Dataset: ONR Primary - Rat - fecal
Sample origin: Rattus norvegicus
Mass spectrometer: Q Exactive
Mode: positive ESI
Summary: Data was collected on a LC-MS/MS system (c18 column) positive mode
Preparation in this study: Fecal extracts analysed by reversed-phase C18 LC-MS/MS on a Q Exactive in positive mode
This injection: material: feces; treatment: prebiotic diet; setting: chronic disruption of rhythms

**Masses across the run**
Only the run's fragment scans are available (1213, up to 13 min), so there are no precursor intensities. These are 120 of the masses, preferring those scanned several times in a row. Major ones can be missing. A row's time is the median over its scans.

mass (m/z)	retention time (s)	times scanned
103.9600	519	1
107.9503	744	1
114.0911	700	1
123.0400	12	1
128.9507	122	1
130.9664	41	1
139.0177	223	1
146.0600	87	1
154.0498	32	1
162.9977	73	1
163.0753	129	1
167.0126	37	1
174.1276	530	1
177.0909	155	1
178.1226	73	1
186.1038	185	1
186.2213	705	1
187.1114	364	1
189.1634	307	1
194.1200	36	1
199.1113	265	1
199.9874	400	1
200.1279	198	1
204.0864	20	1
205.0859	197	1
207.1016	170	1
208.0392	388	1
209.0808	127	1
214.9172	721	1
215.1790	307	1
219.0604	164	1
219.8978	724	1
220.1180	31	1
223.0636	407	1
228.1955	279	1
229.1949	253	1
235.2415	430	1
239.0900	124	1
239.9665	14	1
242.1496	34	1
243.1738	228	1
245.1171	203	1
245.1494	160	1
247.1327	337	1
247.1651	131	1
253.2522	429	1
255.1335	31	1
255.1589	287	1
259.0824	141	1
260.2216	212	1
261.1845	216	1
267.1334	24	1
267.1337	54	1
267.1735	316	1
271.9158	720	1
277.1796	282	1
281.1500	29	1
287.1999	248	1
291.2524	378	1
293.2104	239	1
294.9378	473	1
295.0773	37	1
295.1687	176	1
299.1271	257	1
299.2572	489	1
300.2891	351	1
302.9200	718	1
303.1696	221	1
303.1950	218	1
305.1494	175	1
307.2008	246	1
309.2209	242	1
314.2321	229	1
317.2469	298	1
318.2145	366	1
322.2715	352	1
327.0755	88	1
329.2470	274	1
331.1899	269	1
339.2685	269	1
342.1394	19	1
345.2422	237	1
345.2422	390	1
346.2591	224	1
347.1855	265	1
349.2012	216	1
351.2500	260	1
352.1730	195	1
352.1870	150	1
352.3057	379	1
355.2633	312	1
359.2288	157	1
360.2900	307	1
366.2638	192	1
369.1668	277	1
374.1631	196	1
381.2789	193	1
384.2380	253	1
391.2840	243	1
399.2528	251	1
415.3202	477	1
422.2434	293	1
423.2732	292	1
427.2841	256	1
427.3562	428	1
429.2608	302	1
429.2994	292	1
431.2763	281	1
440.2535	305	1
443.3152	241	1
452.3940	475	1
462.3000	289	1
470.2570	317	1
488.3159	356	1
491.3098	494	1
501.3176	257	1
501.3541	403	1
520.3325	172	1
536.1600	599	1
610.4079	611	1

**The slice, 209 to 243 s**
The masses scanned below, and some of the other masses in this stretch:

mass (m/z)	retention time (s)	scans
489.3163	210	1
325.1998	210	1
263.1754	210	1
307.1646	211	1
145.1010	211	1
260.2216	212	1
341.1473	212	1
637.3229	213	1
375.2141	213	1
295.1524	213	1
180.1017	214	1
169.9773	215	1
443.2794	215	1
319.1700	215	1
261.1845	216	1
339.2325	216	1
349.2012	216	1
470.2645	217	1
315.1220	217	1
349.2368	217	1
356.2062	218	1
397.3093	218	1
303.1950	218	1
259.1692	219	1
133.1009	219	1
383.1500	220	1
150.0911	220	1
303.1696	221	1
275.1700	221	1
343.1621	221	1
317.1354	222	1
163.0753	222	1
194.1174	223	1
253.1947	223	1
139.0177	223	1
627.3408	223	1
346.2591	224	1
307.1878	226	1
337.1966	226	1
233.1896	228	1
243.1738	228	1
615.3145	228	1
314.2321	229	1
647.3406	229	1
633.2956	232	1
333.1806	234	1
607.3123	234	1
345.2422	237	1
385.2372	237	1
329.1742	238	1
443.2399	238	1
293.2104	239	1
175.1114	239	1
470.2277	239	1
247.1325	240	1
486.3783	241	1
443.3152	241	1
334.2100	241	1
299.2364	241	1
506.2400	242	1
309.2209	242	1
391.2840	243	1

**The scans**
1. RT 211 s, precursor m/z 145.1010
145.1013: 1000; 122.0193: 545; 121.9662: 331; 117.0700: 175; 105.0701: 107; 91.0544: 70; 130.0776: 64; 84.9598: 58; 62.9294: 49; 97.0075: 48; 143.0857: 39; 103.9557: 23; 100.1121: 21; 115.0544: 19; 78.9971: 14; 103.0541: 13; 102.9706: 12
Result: Composition C11H13+; not identified further. This scan alone may not settle the call.

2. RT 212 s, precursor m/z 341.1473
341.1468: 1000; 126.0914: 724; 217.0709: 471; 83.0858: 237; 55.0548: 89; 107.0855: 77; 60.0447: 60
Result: Best ion formula, uncertain: C17H22N2NaO4+. This scan alone may not settle the call. Estimated probability 0.77.
Fragment ions:
55.0548 C4H7+
60.0447 C2H6NO+
83.0858 C6H11+
107.0855 C8H11+
126.0914 C7H12NO+
217.0709 C10H12NNaO3+•
341.1468 C17H22N2NaO4+ (precursor)

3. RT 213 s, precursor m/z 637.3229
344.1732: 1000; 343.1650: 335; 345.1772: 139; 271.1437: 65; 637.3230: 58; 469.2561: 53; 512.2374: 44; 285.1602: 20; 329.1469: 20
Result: Best ion formula, uncertain: C34H45N4O8+. Another ion of the same compound would help confirm this. Estimated probability 0.71.
Fragment ions:
271.1437 C16H19N2O2+
343.1650 C19H23N2O4+
344.1732 C19H24N2O4+•
469.2561 C23H37N2O8+
512.2374 C27H34N3O7+
637.3230 C34H45N4O8+ (precursor)

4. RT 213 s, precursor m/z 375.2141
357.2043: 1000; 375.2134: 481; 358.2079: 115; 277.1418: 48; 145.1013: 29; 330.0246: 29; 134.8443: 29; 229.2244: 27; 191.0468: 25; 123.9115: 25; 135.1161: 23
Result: [M+Na]+ of C20H32O5; best candidate, uncertain: Prostaglandin E2, CCCCCC(O)C=CC1C(O)CC(=O)C1CC=CCCCC(=O)O. Estimated probability 0.52.
Fragment ions:
277.1418 C14H22NaO4+ loss of C6H10O
357.2043 C20H30NaO4+ loss of H2O
375.2134 C20H32NaO5+ (precursor)
Candidates for C20H32O5 [M+Na]+, with the chance of each:
Prostaglandin E2, CCCCCC(O)C=CC1C(O)CC(=O)C1CC=CCCCC(=O)O, p=0.52
PGI2, CCCCCC(O)C=CC1C(O)CC2OC(=CCCCC(=O)O)CC21, p=0.19
PGD2 (LMFA03010004), CCCCCC(O)C=CC1C(=O)CC(O)C1CC=CCCCC(=O)O, p=0.12
not listed, p=0.17

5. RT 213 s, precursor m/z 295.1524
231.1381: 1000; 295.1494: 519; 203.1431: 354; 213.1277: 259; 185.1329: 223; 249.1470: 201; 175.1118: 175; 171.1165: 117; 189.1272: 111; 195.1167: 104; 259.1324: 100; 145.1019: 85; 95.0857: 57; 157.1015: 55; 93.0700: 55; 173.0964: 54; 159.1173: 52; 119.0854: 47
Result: Neutral losses: 2 H2O to 259.1324, CH2O2 to 249.1470. Fragments with one fitting formula: 171.1165 C13H15+, 159.1173 C12H15+, 157.1015 C12H13+, 95.0857 C7H11+, 93.0700 C7H9+. No confident formula. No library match.

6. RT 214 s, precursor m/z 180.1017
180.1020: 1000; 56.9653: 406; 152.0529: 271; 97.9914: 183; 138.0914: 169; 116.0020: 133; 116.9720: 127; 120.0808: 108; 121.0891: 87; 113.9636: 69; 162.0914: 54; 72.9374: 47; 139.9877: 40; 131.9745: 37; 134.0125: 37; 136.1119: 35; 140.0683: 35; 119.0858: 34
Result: Best ion formula, uncertain: C10H14NO2+.

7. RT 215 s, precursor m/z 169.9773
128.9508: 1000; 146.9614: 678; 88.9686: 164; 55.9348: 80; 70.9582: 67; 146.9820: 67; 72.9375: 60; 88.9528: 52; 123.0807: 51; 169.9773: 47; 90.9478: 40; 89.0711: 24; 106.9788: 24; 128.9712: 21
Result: Likely inorganic or metal-containing ion. Estimated probability 0.80.

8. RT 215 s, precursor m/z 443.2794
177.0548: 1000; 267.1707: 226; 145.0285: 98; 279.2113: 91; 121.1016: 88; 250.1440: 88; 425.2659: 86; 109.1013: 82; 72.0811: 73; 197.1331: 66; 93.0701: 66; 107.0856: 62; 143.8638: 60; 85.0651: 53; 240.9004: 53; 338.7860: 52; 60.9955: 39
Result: Best ion formula, uncertain: C27H39O5+. This scan alone may not settle the call. Estimated probability 0.81.
Fragment ions:
85.0651 C5H9O+
93.0701 C7H9+
107.0856 C8H11+
109.1013 C8H13+
121.1016 C9H13+
145.0285 C9H5O2+
177.0548 C10H9O3+
197.1331 C15H17+
279.2113 C21H27+

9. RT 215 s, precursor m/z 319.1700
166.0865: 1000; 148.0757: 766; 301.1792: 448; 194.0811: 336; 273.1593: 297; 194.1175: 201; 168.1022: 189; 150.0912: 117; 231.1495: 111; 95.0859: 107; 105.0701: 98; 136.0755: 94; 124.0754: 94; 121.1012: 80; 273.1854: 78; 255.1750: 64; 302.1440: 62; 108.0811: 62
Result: Fragments with one fitting formula: 168.1022 C9H14NO2+, 124.0754 C7H10NO+, 121.1012 C9H13+, 108.0811 C7H10N+, 105.0701 C8H9+, 95.0859 C7H11+. No confident formula. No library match.

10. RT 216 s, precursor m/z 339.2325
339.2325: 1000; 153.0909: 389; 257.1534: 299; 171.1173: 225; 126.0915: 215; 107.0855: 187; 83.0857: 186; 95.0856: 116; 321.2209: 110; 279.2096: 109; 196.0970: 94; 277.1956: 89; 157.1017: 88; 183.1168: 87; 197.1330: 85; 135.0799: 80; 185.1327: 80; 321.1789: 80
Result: Best ion formula, uncertain: C23H31O2+. This scan alone may not settle the call. Estimated probability 0.73.
Fragment ions:
83.0857 C6H11+
95.0856 C7H11+
107.0855 C8H11+
135.0799 C9H11O+
153.0909 C9H13O2+
157.1017 C12H13+
171.1173 C13H15+
183.1168 C14H15+
185.1327 C14H17+
197.1330 C15H17+
257.1534 C17H21O2+ loss of C6H10
277.1956 C21H25+ loss of C2H6O2
321.2209 C23H29O+ loss of H2O
339.2325 C23H31O2+ (precursor)

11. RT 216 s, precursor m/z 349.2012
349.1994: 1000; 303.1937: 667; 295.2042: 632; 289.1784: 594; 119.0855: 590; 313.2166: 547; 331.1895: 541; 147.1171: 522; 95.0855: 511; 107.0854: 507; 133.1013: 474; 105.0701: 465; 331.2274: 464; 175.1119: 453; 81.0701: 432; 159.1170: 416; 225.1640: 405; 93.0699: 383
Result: Composition C20H29O5+; not identified further. Estimated probability 1.00.
Fragment ions:
81.0701 C6H9+
93.0699 C7H9+
95.0855 C7H11+
105.0701 C8H9+
107.0854 C8H11+
119.0855 C9H11+
133.1013 C10H13+
147.1171 C11H15+
159.1170 C12H15+
175.1119 C12H15O+
225.1640 C17H21+
331.1895 C20H27O4+ loss of H2O
349.1994 C20H29O5+ (precursor)

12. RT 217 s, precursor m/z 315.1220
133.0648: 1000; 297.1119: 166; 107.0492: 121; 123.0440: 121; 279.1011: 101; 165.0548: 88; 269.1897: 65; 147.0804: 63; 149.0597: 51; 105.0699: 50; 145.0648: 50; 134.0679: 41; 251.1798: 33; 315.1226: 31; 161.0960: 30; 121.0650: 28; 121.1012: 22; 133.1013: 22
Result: C18H19O5+; most likely C18H18O5 as [M+H]+. No structure assigned. Estimated probability 0.97. Class: Furanoid lignans.
Fragment ions:
105.0699 C8H9+
107.0492 C7H7O+
123.0440 C7H7O2+
133.0648 C9H9O+
145.0648 C10H9O+
147.0804 C10H11O+
149.0597 C9H9O2+
165.0548 C9H9O3+
279.1011 C18H15O3+ loss of 2 H2O
297.1119 C18H17O4+ loss of H2O
315.1226 C18H19O5+ (precursor)
Candidates for C18H18O5 [M+H]+, with the chance of each:
5-Hydroxyenterolactone, O=C1OCC(Cc2cccc(O)c2)C1Cc1cc(O)cc(O)c1, p=0.26
4'-Hydroxyenterolactone, O=C1OCC(Cc2ccc(O)c(O)c2)C1Cc1cccc(O)c1, p=0.10
4-Hydroxyenterolactone, O=C1OCC(Cc2cccc(O)c2)C1Cc1ccc(O)c(O)c1, p=0.08
6'-Hydroxyenterolactone, O=C1OCC(Cc2cc(O)ccc2O)C1Cc1cccc(O)c1, p=0.04
6-Hydroxyenterolactone, O=C1OCC(Cc2cccc(O)c2)C1Cc1cc(O)ccc1O, p=0.04
not listed, p=0.48

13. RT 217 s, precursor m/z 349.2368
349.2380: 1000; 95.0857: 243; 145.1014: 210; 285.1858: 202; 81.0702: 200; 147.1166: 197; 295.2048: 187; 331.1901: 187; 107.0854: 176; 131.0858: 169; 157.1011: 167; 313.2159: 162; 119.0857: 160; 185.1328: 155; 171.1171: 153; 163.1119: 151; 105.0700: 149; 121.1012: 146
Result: [M+H]+ of C21H32O4; a weak lead is Alfadolone, CC12CC(=O)C3C(CCC4CC(O)CCC43C)C1CCC2C(=O)CO or something close to it. Estimated probability 0.56.
Fragment ions:
81.0702 C6H9+
95.0857 C7H11+
105.0700 C8H9+
107.0854 C8H11+
119.0857 C9H11+
121.1012 C9H13+
131.0858 C10H11+
145.1014 C11H13+
147.1166 C11H15+
157.1011 C12H13+
163.1119 C11H15O+
171.1171 C13H15+
185.1328 C14H17+
285.1858 C19H25O2+
295.2048 C21H27O+ loss of 3 H2O
313.2159 C21H29O2+ loss of 2 H2O
349.2380 C21H33O4+ (precursor)
Candidates for C21H32O4 [M+H]+, with the chance of each:
Alfadolone, CC12CC(=O)C3C(CCC4CC(O)CCC43C)C1CCC2C(=O)CO, p=0.31
CC(=O)C1CCC2C3CCC4CC(O)C(O)CC4(C)C3C(=O)CC12C, p=0.08
CC(=O)C1(O)CCC2C3CCC4CC(O)CCC4(C)C3C(=O)CC21C, p=0.07
CC1(O)CCC2C(CCC3C2C(=O)CC2(C)C(C(=O)CO)CCC32)C1, p=0.04
not listed, p=0.50

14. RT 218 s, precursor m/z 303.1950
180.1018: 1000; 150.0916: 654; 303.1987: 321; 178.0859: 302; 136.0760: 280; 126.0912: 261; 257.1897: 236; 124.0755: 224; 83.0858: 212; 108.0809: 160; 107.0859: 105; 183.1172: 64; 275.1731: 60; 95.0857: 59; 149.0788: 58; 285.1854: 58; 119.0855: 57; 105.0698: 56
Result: Best ion formula, uncertain: C19H27O3+. Another ion of the same compound would help confirm this. Much of the strong signal is not assigned to this ion.

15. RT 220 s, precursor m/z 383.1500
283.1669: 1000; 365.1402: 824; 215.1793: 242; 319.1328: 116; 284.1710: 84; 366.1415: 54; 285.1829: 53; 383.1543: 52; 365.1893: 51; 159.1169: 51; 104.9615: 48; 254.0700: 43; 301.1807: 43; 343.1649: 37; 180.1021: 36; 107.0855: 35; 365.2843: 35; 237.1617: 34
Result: Best ion formula, uncertain: C17H28NaO6S+. Estimated probability 0.64.
Fragment ions:
104.9615 H2NaO3S+
159.1169 C12H15+
215.1793 C16H23+
285.1829 C17H26NaO2+ loss of H2O4S
319.1328 C16H24NaO3S+ loss of CH2O2 + H2O
365.1402 C17H26NaO5S+ loss of H2O
383.1543 C17H28NaO6S+ (precursor)

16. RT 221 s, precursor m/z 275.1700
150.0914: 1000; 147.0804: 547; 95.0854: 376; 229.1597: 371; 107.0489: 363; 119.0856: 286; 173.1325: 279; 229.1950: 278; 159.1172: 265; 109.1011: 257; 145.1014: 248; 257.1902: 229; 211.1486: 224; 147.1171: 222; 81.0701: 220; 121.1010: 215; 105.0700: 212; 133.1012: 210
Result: No confident formula. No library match.

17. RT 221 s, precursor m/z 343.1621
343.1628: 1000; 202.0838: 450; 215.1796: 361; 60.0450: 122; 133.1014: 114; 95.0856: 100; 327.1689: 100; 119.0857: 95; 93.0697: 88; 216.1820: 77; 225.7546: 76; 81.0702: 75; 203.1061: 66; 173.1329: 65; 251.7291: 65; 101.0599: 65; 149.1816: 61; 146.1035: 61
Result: Best ion formula, uncertain: C17H24N2NaO4+. This scan alone may not settle the call. Estimated probability 0.87.
Fragment ions:
60.0450 C2H6NO+
81.0702 C6H9+
93.0697 C7H9+
95.0856 C7H11+
101.0599 C5H9O2+
119.0857 C9H11+
133.1014 C10H13+
173.1329 C13H17+
202.0838 C10H13NNaO2+
203.1061 C13H15O2+
215.1796 C16H23+
343.1628 C17H24N2NaO4+ (precursor)

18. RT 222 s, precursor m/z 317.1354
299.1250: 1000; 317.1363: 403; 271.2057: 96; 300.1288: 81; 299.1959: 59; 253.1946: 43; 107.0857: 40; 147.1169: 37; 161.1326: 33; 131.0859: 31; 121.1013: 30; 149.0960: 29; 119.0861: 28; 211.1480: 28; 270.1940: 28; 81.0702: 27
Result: C16H22NaO5+; most likely C16H22O5 as [M+Na]+. No structure assigned. Estimated probability 0.75.
Fragment ions:
299.1250 C16H20NaO4+ loss of H2O
317.1363 C16H22NaO5+ (precursor)

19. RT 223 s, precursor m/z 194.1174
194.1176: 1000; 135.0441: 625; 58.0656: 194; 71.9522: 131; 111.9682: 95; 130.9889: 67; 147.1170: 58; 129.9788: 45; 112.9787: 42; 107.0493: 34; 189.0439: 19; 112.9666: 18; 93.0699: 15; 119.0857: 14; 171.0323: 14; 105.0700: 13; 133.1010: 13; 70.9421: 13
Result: C11H16NO2+; most likely C11H16NO2 as [M]+. No structure assigned. Estimated probability 0.80.
Fragment ions:
58.0656 C3H8N+
107.0493 C7H7O+ loss of C4H9NO
135.0441 C8H7O2+ loss of C3H9N
194.1176 C11H16NO2+ (precursor)
Candidates for C11H16NO2 [M]+, with the chance of each:
(4-carboxyphenyl)methyl-trimethylazanium, C[N+](C)(C)Cc1ccc(C(=O)O)cc1, p=0.48
(3-carboxyphenyl)methyl-trimethylazanium, C[N+](C)(C)Cc1cccc(C(=O)O)c1, p=0.03
not listed, p=0.49

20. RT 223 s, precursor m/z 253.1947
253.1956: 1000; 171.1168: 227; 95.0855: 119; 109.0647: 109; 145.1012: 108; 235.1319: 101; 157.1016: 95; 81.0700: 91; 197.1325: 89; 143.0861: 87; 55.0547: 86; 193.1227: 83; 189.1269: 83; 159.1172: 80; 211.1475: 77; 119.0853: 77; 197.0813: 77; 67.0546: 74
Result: Best ion formula, uncertain: C19H25+. Estimated probability 0.77.
Fragment ions:
55.0547 C4H7+
67.0546 C5H7+
81.0700 C6H9+
95.0855 C7H11+
119.0853 C9H11+
143.0861 C11H11+
145.1012 C11H13+
157.1016 C12H13+ loss of C7H12
159.1172 C12H15+ loss of C7H10
171.1168 C13H15+ loss of C6H10
197.1325 C15H17+ loss of C4H8
211.1475 C16H19+ loss of C3H6
253.1956 C19H25+ (precursor)

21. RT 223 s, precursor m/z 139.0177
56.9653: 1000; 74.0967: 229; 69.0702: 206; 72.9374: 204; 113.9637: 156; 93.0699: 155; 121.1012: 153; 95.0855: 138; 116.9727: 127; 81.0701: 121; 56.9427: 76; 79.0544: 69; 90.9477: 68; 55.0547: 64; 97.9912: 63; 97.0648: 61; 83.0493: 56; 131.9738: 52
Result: Likely inorganic or metal-containing ion. Estimated probability 0.80.

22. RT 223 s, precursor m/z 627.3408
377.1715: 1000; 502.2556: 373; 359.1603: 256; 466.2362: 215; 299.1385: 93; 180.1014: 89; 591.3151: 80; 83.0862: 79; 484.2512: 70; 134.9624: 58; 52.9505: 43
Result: Best ion formula, uncertain: C33H47N4O8+. Estimated probability 0.63.
Fragment ions:
83.0862 C6H11+
180.1014 C10H14NO2+
299.1385 C17H19N2O3+
359.1603 C19H23N2O5+
377.1715 C19H25N2O6+
466.2362 C31H32NO3+
502.2556 C26H36N3O7+

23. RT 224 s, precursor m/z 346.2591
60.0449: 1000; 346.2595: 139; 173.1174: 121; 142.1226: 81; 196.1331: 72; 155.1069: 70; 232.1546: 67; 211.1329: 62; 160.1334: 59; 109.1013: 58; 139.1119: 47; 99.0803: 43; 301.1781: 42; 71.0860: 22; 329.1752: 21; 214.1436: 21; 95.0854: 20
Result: Best ion formula, uncertain: C18H36NO5+. This scan alone may not settle the call. Estimated probability 0.66.
Fragment ions:
60.0449 C2H6NO+
99.0803 C6H11O+
109.1013 C8H13+
139.1119 C9H15O+
142.1226 C8H16NO+
155.1069 C9H15O2+
160.1334 C8H18NO2+
173.1174 C9H17O3+
232.1546 C11H22NO4+
346.2595 C18H36NO5+ (precursor)

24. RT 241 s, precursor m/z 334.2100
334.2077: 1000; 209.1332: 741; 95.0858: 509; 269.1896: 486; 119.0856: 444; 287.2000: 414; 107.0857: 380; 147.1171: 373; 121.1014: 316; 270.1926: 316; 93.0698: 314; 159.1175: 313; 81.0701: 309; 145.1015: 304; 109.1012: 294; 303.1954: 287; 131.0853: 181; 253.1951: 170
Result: Best ion formula, uncertain: C20H29O4+. What was isolated is the M+1 isotope of that ion. Estimated probability 0.73.

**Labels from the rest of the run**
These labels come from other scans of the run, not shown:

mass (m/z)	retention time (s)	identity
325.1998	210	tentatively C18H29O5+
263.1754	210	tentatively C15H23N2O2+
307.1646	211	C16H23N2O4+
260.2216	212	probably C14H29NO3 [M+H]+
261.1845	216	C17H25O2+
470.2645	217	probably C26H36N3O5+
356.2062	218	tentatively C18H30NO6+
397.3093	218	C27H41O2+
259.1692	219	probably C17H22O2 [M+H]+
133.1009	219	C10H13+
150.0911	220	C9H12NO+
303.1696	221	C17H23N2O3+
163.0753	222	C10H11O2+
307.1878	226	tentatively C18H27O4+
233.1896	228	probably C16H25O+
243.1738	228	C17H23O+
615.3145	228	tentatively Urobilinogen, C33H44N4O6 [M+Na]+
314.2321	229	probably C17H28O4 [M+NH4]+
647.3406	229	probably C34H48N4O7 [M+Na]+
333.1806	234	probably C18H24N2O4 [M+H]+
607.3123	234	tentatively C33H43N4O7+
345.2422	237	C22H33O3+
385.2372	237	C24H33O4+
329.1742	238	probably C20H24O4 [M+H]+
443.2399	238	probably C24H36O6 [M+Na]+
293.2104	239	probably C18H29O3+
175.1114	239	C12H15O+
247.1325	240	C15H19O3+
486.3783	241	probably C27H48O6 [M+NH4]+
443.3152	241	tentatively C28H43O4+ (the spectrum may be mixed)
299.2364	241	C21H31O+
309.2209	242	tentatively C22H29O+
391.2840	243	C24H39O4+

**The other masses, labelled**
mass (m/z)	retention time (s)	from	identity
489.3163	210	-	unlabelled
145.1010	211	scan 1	probably C11H13+
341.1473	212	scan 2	tentatively C17H22N2NaO4+
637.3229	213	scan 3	tentatively C34H45N4O8+
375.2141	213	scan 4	tentatively Prostaglandin E2, C20H32O5 [M+Na]+
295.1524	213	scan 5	unlabelled
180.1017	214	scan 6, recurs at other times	tentatively C10H14NO2+ (perhaps background, or a peak's tail)
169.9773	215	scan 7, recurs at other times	probably an inorganic or metal-containing ion (perhaps background, or a peak's tail)
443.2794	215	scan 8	tentatively C27H39O5+
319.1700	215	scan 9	unlabelled
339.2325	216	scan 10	tentatively C23H31O2+
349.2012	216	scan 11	C20H29O5+
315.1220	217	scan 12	probably C18H18O5 [M+H]+
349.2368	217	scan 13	tentatively Alfadolone or an isomer, C21H32O4 [M+H]+
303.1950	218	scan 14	tentatively C19H27O3+ (the spectrum may be mixed)
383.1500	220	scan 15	tentatively C17H28NaO6S+
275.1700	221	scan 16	unlabelled
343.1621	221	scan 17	tentatively C17H24N2NaO4+
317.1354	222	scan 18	probably C16H22O5 [M+Na]+
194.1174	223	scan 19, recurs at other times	probably C11H16NO2 [M]+ (perhaps background, or a peak's tail)
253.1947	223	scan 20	tentatively C19H25+
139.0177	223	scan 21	probably an inorganic or metal-containing ion
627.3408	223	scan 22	tentatively C33H47N4O8+
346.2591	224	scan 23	tentatively C18H36NO5+
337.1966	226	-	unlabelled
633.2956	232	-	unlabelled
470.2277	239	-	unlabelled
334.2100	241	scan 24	perhaps an isotope peak of C20H29O4+
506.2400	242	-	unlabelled